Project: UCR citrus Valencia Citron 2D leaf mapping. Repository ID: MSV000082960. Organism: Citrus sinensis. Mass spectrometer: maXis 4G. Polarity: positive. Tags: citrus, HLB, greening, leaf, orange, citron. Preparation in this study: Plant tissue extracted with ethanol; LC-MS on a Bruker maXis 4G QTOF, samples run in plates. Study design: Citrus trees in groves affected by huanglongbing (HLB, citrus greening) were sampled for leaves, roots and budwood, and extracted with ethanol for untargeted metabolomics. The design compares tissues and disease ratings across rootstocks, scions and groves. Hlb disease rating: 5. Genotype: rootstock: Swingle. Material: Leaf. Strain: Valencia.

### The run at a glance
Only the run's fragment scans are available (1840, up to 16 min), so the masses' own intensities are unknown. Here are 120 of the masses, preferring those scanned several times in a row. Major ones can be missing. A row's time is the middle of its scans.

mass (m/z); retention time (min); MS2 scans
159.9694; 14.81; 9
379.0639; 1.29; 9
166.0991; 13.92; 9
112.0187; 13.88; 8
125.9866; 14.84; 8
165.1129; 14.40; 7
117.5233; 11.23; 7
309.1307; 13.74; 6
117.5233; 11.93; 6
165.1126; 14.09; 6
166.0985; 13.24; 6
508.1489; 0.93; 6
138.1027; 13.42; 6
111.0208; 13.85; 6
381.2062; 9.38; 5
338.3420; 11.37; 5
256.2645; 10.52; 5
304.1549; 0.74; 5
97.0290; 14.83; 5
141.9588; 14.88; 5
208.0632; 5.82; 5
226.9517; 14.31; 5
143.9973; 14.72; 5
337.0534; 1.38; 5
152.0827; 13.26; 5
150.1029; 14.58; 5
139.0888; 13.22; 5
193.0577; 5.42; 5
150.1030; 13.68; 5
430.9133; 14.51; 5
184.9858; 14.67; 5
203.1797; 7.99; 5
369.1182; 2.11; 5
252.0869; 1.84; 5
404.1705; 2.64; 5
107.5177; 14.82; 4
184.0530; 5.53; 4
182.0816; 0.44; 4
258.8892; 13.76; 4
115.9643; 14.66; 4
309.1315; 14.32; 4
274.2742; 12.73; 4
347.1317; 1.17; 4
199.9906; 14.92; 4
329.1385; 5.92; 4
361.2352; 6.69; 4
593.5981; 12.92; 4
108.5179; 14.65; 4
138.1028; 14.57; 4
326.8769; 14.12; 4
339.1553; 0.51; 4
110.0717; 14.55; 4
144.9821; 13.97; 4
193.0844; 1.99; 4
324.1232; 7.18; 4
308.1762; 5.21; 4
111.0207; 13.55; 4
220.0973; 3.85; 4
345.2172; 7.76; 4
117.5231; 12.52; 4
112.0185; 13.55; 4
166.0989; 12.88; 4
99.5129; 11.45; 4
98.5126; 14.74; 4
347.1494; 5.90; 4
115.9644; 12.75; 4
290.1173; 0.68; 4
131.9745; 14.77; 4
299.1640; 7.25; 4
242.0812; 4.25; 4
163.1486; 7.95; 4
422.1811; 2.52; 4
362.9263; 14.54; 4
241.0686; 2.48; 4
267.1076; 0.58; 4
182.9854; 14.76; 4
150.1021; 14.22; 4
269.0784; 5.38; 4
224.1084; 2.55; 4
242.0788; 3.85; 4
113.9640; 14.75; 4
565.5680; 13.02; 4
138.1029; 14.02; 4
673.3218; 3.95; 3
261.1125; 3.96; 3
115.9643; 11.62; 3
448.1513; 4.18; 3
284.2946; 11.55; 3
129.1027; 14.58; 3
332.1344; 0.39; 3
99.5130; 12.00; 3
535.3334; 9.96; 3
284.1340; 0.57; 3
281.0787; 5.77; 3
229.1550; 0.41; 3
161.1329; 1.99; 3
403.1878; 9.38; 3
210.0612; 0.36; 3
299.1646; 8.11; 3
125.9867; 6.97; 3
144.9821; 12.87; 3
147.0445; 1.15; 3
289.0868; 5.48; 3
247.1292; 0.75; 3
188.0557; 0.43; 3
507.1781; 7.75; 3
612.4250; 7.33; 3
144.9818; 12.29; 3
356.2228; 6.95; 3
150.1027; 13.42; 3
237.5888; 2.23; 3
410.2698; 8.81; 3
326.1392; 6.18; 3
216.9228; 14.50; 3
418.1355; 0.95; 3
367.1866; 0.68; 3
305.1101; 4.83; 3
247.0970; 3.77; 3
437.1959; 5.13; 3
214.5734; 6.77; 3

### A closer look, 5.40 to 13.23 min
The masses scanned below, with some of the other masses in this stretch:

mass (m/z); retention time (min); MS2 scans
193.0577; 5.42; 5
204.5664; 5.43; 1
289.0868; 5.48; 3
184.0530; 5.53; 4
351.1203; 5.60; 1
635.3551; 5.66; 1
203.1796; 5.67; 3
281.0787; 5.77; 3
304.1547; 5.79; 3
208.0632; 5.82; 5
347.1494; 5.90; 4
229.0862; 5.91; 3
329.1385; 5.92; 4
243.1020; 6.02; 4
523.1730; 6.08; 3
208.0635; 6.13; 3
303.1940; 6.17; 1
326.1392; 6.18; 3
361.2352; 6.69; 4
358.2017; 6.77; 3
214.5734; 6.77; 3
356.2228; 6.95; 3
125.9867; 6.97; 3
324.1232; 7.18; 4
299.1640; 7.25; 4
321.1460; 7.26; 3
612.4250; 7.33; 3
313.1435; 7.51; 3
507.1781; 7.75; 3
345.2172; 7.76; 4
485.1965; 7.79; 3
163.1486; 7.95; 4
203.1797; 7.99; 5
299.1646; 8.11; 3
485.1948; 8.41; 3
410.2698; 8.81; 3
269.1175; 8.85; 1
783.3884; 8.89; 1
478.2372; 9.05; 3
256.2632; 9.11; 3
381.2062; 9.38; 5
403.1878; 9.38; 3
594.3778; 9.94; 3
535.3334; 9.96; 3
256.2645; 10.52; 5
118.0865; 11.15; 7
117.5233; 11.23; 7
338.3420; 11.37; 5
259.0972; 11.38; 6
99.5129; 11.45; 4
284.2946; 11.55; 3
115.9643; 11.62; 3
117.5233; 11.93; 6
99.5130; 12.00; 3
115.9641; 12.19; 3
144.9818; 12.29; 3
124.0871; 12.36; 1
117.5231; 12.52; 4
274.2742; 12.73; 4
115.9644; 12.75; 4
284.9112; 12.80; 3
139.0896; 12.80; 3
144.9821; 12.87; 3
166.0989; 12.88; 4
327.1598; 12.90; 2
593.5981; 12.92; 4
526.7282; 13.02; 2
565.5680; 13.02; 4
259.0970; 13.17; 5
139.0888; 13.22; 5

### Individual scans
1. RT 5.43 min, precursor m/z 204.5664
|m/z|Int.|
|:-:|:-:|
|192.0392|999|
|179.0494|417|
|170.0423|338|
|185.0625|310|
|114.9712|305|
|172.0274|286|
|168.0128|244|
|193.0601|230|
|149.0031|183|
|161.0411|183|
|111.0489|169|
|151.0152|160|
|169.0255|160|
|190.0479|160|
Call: Not annotated.

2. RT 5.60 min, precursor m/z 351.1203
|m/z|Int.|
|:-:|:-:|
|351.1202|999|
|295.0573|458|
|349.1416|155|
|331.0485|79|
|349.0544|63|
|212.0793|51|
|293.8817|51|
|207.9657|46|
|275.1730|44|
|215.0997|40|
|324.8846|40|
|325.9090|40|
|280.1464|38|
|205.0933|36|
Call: Tentative composition C19H20NaO5+. Another ion of the same compound would help confirm this. (p = 0.74).
Fragment ions:
351.1202: precursor
295.0573: C15H12NaO5+ loss of C4H8

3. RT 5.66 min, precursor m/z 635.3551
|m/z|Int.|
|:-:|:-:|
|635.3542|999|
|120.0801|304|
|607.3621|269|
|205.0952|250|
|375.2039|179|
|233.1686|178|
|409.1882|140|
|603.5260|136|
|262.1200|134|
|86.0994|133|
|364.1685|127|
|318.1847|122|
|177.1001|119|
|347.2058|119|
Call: Tentative composition C34H47N6O6+. (p = 0.54).
Possible structures for C34H46N6O6 [M+H]+ (probability):
CC(C)CC1NC(=O)CNC(=O)C(CC(C)C)NC(=O)C(Cc2ccccc2)NC(=O)CNC(=O)C(Cc2ccccc2)NC1=O, p=9%
CC(C)CC(C=O)NC(=O)C(Cc1ccccc1)NC(=O)C=NC(=O)C(Cc1ccccc1)NC(=O)C(CC(C)C)NC(=O)CN, p=7%
CCC(C)C1NC(=O)CNC(=O)C(Cc2ccccc2)NC(=O)CNC(=O)C(C(C)CC)NC(=O)C(Cc2ccccc2)NC1=O (in silico), p=5%
none of these, p=79%
Fragment ions:
635.3542: precursor
607.3621: C33H47N6O5+ loss of CO
409.1882: C22H25N4O4+
375.2039: C19H27N4O4+
364.1685: C23H24O4+•
120.0801: C8H10N+

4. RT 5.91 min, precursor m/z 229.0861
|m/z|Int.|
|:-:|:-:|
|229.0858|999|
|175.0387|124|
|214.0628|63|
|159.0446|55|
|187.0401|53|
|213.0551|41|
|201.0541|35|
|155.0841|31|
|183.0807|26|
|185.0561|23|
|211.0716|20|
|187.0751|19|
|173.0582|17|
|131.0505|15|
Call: C14H13O3+; most likely C14H12O3 as [M+H]+. No structure assigned. (p = 0.96).
Possible structures for C14H12O3 [M+H]+ (probability):
Seselin, CC1(C)C=Cc2c(ccc3ccc(=O)oc23)O1, p=19%
Xanthyletin, CC1(C)C=Cc2cc3ccc(=O)oc3cc2O1, p=11%
none of these, p=70%
Fragment ions:
229.0858: precursor
214.0628: C13H10O3+•
213.0551: C13H9O3+ loss of CH4
201.0541: C12H9O3+ loss of C2H4
187.0751: C12H11O2+ loss of C2H2O
187.0401: C11H7O3+ loss of C3H6
183.0807: C13H11O+ loss of CH2O2
175.0387: C10H7O3+ loss of C4H6
159.0446: C10H7O2+ loss of C4H6O

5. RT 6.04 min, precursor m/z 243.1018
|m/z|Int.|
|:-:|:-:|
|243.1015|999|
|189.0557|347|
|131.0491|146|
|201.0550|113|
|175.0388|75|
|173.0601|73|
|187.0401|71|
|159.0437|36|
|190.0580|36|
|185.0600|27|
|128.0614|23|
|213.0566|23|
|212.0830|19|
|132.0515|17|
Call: Ion formula C15H15O3+; adduct and structure open. (p = 1.00). Likely class: Coumarins and derivatives.
Fragment ions:
243.1015: precursor
201.0550: C12H9O3+ loss of C3H6
189.0557: C11H9O3+ loss of C4H6
187.0401: C11H7O3+ loss of C4H8
185.0600: C12H9O2+ loss of C3H6O
175.0388: C10H7O3+ loss of C5H8
173.0601: C11H9O2+ loss of C4H6O
159.0437: C10H7O2+ loss of C5H8O
131.0491: C9H7O+ loss of C6H8O2

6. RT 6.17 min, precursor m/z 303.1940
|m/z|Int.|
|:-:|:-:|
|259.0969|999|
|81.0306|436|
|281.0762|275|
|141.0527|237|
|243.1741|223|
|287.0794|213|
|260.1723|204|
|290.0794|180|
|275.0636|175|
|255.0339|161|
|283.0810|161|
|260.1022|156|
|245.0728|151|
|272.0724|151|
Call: Tentative composition C17H28NaO3+. A better scan would help confirm this. Much of the strong signal is not assigned to this ion.

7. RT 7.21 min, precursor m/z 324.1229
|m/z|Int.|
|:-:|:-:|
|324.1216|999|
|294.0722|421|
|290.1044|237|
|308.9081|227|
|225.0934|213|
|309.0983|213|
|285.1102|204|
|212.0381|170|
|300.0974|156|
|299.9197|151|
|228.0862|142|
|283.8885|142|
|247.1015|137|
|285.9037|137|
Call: Ion formula C19H18NO4+; adduct and structure open. A better scan would help confirm this. Much of the strong signal is not assigned to this ion.

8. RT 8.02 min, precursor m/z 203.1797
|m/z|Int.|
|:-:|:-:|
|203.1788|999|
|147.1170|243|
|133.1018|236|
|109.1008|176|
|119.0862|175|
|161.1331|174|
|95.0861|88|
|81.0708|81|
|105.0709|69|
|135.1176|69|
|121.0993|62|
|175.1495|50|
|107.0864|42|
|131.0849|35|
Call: Ion formula C15H23+; adduct and structure open. (p = 1.00).
Fragment ions:
203.1788: precursor
161.1331: C12H17+ loss of C3H6
147.1170: C11H15+ loss of C4H8
135.1176: C10H15+ loss of C5H8
133.1018: C10H13+ loss of C5H10
131.0849: C10H11+ loss of C5H12
119.0862: C9H11+ loss of C6H12
109.1008: C8H13+ loss of C7H10
107.0864: C8H11+ loss of C7H12
105.0709: C8H9+ loss of C7H14
95.0861: C7H11+ loss of C8H12
81.0708: C6H9+ loss of C9H14

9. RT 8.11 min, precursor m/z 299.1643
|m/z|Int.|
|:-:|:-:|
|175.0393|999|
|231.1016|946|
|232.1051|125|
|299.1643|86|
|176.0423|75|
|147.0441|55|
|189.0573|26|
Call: Ion formula C19H23O3+; adduct and structure open. (p = 1.00). Likely class: Coumarins and derivatives.
Fragment ions:
299.1643: precursor
231.1016: C14H15O3+ loss of C5H8
175.0393: C10H7O3+ loss of C9H16
147.0441: C9H7O2+ loss of C10H16O

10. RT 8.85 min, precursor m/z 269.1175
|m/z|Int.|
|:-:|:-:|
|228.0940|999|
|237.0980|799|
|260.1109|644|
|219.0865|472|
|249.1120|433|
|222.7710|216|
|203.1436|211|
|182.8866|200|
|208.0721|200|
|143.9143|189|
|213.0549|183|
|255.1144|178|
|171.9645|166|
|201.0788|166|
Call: Mass differences fit HF to 249.1120, C4H8 to 213.0549.

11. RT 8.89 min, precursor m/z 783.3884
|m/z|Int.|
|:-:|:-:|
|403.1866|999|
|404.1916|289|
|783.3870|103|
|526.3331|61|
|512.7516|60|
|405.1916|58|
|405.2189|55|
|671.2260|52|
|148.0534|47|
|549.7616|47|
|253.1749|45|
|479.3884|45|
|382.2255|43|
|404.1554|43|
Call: Tentative composition C48H56NaO8+. Another ion of the same compound would help confirm this.

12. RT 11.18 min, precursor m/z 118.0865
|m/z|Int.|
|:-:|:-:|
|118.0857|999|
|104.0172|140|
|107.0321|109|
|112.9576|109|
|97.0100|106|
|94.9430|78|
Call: Ion formula C5H12NO2+; adduct and structure open.

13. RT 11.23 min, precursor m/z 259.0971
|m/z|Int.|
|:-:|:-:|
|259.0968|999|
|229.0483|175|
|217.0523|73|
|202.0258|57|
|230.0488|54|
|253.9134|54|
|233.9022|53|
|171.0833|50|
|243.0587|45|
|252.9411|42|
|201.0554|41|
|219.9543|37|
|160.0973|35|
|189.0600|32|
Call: Tentative composition C15H15O4+.

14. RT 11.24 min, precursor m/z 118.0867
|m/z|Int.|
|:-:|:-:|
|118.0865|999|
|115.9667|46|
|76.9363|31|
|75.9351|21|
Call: Ion formula C5H12NO2+; adduct and structure open. A better scan would help confirm this.

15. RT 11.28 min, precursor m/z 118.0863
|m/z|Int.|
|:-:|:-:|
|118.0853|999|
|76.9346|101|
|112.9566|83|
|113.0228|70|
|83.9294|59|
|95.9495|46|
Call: Ion formula C5H12NO2+; adduct and structure open.

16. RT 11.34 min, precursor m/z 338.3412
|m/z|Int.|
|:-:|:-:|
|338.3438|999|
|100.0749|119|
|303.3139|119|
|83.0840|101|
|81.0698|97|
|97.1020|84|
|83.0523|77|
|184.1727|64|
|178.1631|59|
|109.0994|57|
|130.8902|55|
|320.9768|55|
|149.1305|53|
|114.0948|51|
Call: Ion formula C22H44NO+; adduct and structure open. A better scan would help confirm this.

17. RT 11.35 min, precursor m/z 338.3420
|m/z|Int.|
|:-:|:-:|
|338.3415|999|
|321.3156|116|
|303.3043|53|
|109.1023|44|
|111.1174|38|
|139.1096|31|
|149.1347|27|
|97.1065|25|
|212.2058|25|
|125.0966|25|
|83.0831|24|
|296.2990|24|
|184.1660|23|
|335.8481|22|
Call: Probably FA 22:1 amide, C22H43NO, as [M+H]+.

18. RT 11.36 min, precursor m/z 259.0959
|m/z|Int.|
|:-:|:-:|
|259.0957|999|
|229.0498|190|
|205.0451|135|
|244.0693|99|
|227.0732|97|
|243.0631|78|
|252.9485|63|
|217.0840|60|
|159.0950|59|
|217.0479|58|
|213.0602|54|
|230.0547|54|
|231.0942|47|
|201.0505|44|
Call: Ion formula C15H15O4+; adduct and structure open. A better scan would help confirm this.

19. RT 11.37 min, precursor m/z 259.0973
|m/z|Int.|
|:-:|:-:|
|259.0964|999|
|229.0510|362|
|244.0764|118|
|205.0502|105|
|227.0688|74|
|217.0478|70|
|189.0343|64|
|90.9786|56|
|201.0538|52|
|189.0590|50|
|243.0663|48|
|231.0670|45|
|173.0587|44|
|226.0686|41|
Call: Ion formula C15H15O4+; adduct and structure open.

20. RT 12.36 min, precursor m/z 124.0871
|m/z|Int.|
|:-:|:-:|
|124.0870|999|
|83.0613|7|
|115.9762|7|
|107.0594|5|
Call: Ion formula C6H10N3+; adduct and structure open.

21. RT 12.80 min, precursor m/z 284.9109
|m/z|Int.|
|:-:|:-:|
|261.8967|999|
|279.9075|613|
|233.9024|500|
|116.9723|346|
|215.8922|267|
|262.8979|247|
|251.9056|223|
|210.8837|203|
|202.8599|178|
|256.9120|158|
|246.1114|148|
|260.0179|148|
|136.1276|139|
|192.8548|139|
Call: Likely inorganic or metal-containing ion. (p = 0.65)

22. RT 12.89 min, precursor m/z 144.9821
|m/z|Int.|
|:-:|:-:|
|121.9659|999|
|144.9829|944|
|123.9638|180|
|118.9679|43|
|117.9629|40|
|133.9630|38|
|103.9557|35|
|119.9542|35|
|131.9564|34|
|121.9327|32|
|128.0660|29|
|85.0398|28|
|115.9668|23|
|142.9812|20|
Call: Likely inorganic or metal-containing ion. (p = 0.80)

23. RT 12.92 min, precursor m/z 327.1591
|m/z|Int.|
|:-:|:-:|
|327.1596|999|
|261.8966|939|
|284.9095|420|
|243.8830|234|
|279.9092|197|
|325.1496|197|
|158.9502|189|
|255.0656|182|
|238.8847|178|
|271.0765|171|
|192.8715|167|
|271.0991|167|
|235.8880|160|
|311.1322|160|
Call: Ion formula C20H23O4+; adduct and structure open. A better scan would help confirm this. Much of the strong signal is not assigned to this ion.

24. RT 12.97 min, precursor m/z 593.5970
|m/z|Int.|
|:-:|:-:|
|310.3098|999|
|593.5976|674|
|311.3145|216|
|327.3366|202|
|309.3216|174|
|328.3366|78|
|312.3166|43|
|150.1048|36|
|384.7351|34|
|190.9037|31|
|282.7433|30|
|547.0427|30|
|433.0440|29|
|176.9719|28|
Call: [M+H]+ of C38H76N2O2; a weak lead is CCCCCCCCCCCCCCCCCC(=O)NCCNC(=O)CCCCCCCCCCCCCCCCC or something close to it. A better scan would help confirm this. (p = 0.55).
Fragment ions:
593.5976: precursor
327.3366: C20H43N2O+
310.3098: C20H40NO+

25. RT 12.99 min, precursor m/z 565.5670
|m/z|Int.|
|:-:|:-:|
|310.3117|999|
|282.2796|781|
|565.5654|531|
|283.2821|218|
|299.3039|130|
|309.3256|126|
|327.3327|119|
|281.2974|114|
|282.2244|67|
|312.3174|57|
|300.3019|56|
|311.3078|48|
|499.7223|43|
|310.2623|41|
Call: [M+H]+ of C36H72N2O2; a weak lead is N-[2-(hexadecanoylamino)ethyl]octadecanamide, CCCCCCCCCCCCCCCCCC(=O)NCCNC(=O)CCCCCCCCCCCCCCC or something close to it. A better scan would help confirm this. (p = 0.69).
Fragment ions:
565.5654: precursor
310.3117: C20H40NO+
282.2796: C18H36NO+

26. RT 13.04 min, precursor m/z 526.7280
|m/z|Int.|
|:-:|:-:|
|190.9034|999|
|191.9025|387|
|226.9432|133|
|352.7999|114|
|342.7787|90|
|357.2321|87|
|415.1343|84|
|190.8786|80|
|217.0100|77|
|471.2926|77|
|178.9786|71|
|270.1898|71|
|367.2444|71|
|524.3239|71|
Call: Likely inorganic or metal-containing ion. (p = 0.65)

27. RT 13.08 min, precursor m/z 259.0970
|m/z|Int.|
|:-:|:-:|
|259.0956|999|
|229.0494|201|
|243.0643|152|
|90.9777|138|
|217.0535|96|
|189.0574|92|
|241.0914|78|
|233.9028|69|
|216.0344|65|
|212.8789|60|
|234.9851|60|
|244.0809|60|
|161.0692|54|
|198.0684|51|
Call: Ion formula C15H15O4+; adduct and structure open.

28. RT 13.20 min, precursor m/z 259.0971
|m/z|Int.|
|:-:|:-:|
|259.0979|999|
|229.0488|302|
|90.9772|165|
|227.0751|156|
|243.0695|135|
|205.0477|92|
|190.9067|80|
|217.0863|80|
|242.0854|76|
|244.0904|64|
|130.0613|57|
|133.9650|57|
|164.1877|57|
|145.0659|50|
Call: C15H15O4+; most likely C15H14O4 as [M+H]+. No structure assigned.

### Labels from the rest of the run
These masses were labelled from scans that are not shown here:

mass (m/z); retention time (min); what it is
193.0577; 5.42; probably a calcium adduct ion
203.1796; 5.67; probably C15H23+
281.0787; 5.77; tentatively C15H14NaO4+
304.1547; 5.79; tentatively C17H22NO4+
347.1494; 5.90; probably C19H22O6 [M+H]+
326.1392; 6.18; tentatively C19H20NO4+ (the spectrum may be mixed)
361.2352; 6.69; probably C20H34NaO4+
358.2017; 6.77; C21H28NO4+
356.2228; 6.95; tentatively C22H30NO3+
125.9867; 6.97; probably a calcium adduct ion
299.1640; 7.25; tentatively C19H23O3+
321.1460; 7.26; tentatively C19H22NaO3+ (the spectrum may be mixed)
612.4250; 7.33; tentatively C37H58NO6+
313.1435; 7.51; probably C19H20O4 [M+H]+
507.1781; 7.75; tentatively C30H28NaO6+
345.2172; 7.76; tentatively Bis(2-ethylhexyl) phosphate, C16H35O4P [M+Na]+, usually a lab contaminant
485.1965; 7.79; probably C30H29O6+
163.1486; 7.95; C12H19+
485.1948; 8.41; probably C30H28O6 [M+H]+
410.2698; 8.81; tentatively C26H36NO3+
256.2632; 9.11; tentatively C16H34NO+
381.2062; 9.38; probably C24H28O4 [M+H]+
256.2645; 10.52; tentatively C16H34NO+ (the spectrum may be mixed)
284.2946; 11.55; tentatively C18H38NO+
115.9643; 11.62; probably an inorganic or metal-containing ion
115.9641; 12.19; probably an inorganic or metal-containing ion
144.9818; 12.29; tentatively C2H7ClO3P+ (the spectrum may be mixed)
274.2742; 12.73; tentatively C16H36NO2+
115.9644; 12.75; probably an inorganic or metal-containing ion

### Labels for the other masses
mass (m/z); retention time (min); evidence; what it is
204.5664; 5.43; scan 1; unlabelled
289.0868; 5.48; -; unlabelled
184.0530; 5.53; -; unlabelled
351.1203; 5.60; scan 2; tentatively C19H20NaO5+
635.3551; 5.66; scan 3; tentatively C34H47N6O6+
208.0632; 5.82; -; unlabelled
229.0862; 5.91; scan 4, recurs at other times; probably C14H12O3 [M+H]+ (perhaps background, or a peak's tail)
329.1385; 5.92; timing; probably [M+H-H2O]+ of the molecule that gives 347.1494 (C19H22O6)
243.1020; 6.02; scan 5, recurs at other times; C15H15O3+ (perhaps background, or a peak's tail)
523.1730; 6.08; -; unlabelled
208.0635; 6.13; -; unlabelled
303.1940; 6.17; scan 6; tentatively C17H28NaO3+ (the spectrum may be mixed)
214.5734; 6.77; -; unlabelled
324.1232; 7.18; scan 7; probably C19H18NO4+ (the spectrum may be mixed)
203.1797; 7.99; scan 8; C15H23+
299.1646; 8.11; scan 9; C19H23O3+
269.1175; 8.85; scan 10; unlabelled
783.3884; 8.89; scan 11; tentatively C48H56NaO8+
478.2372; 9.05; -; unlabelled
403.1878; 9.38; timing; probably [M+Na]+ of the molecule that gives 381.2062 (C24H28O4)
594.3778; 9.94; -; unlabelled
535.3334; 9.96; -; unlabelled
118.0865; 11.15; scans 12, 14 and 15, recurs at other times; probably C5H12NO2+ (perhaps background, or a peak's tail)
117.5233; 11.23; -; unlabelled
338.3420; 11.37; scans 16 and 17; likely FA 22:1 amide, C22H43NO [M+H]+, usually a lab contaminant
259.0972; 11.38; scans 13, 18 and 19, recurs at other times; tentatively C15H15O4+ (perhaps background, or a peak's tail)
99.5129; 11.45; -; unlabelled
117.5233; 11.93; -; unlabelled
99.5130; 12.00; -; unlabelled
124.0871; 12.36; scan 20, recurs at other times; probably C6H10N3+ (perhaps background, or a peak's tail)
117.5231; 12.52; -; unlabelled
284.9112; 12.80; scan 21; probably an inorganic or metal-containing ion
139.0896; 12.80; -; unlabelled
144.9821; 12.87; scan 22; probably an inorganic or metal-containing ion
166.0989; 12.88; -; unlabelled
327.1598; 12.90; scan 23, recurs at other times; probably C20H23O4+ (the spectrum may be mixed) (perhaps background, or a peak's tail)
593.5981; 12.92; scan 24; tentatively CCCCCCCCCCCCCCCCCC(=O)NCCNC(=O)CCCCCCCCCCCCCCCCC or an isomer, C38H76N2O2 [M+H]+, usually a lab contaminant
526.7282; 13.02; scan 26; probably an inorganic or metal-containing ion
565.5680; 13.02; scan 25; tentatively N-[2-(hexadecanoylamino)ethyl]octadecanamide or an isomer, C36H72N2O2 [M+H]+, usually a lab contaminant
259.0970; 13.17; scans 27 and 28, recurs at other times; probably C15H14O4 [M+H]+ (perhaps background, or a peak's tail)
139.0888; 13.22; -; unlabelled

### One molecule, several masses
- At 5.90 min, 2 masses probably come from one molecule, C19H22O6: 347.1494 [M+H]+ and 329.1385 [M+H-H2O]+.
- At 9.38 min, 2 masses probably come from one molecule, C24H28O4: 381.2062 [M+H]+ and 403.1878 [M+Na]+.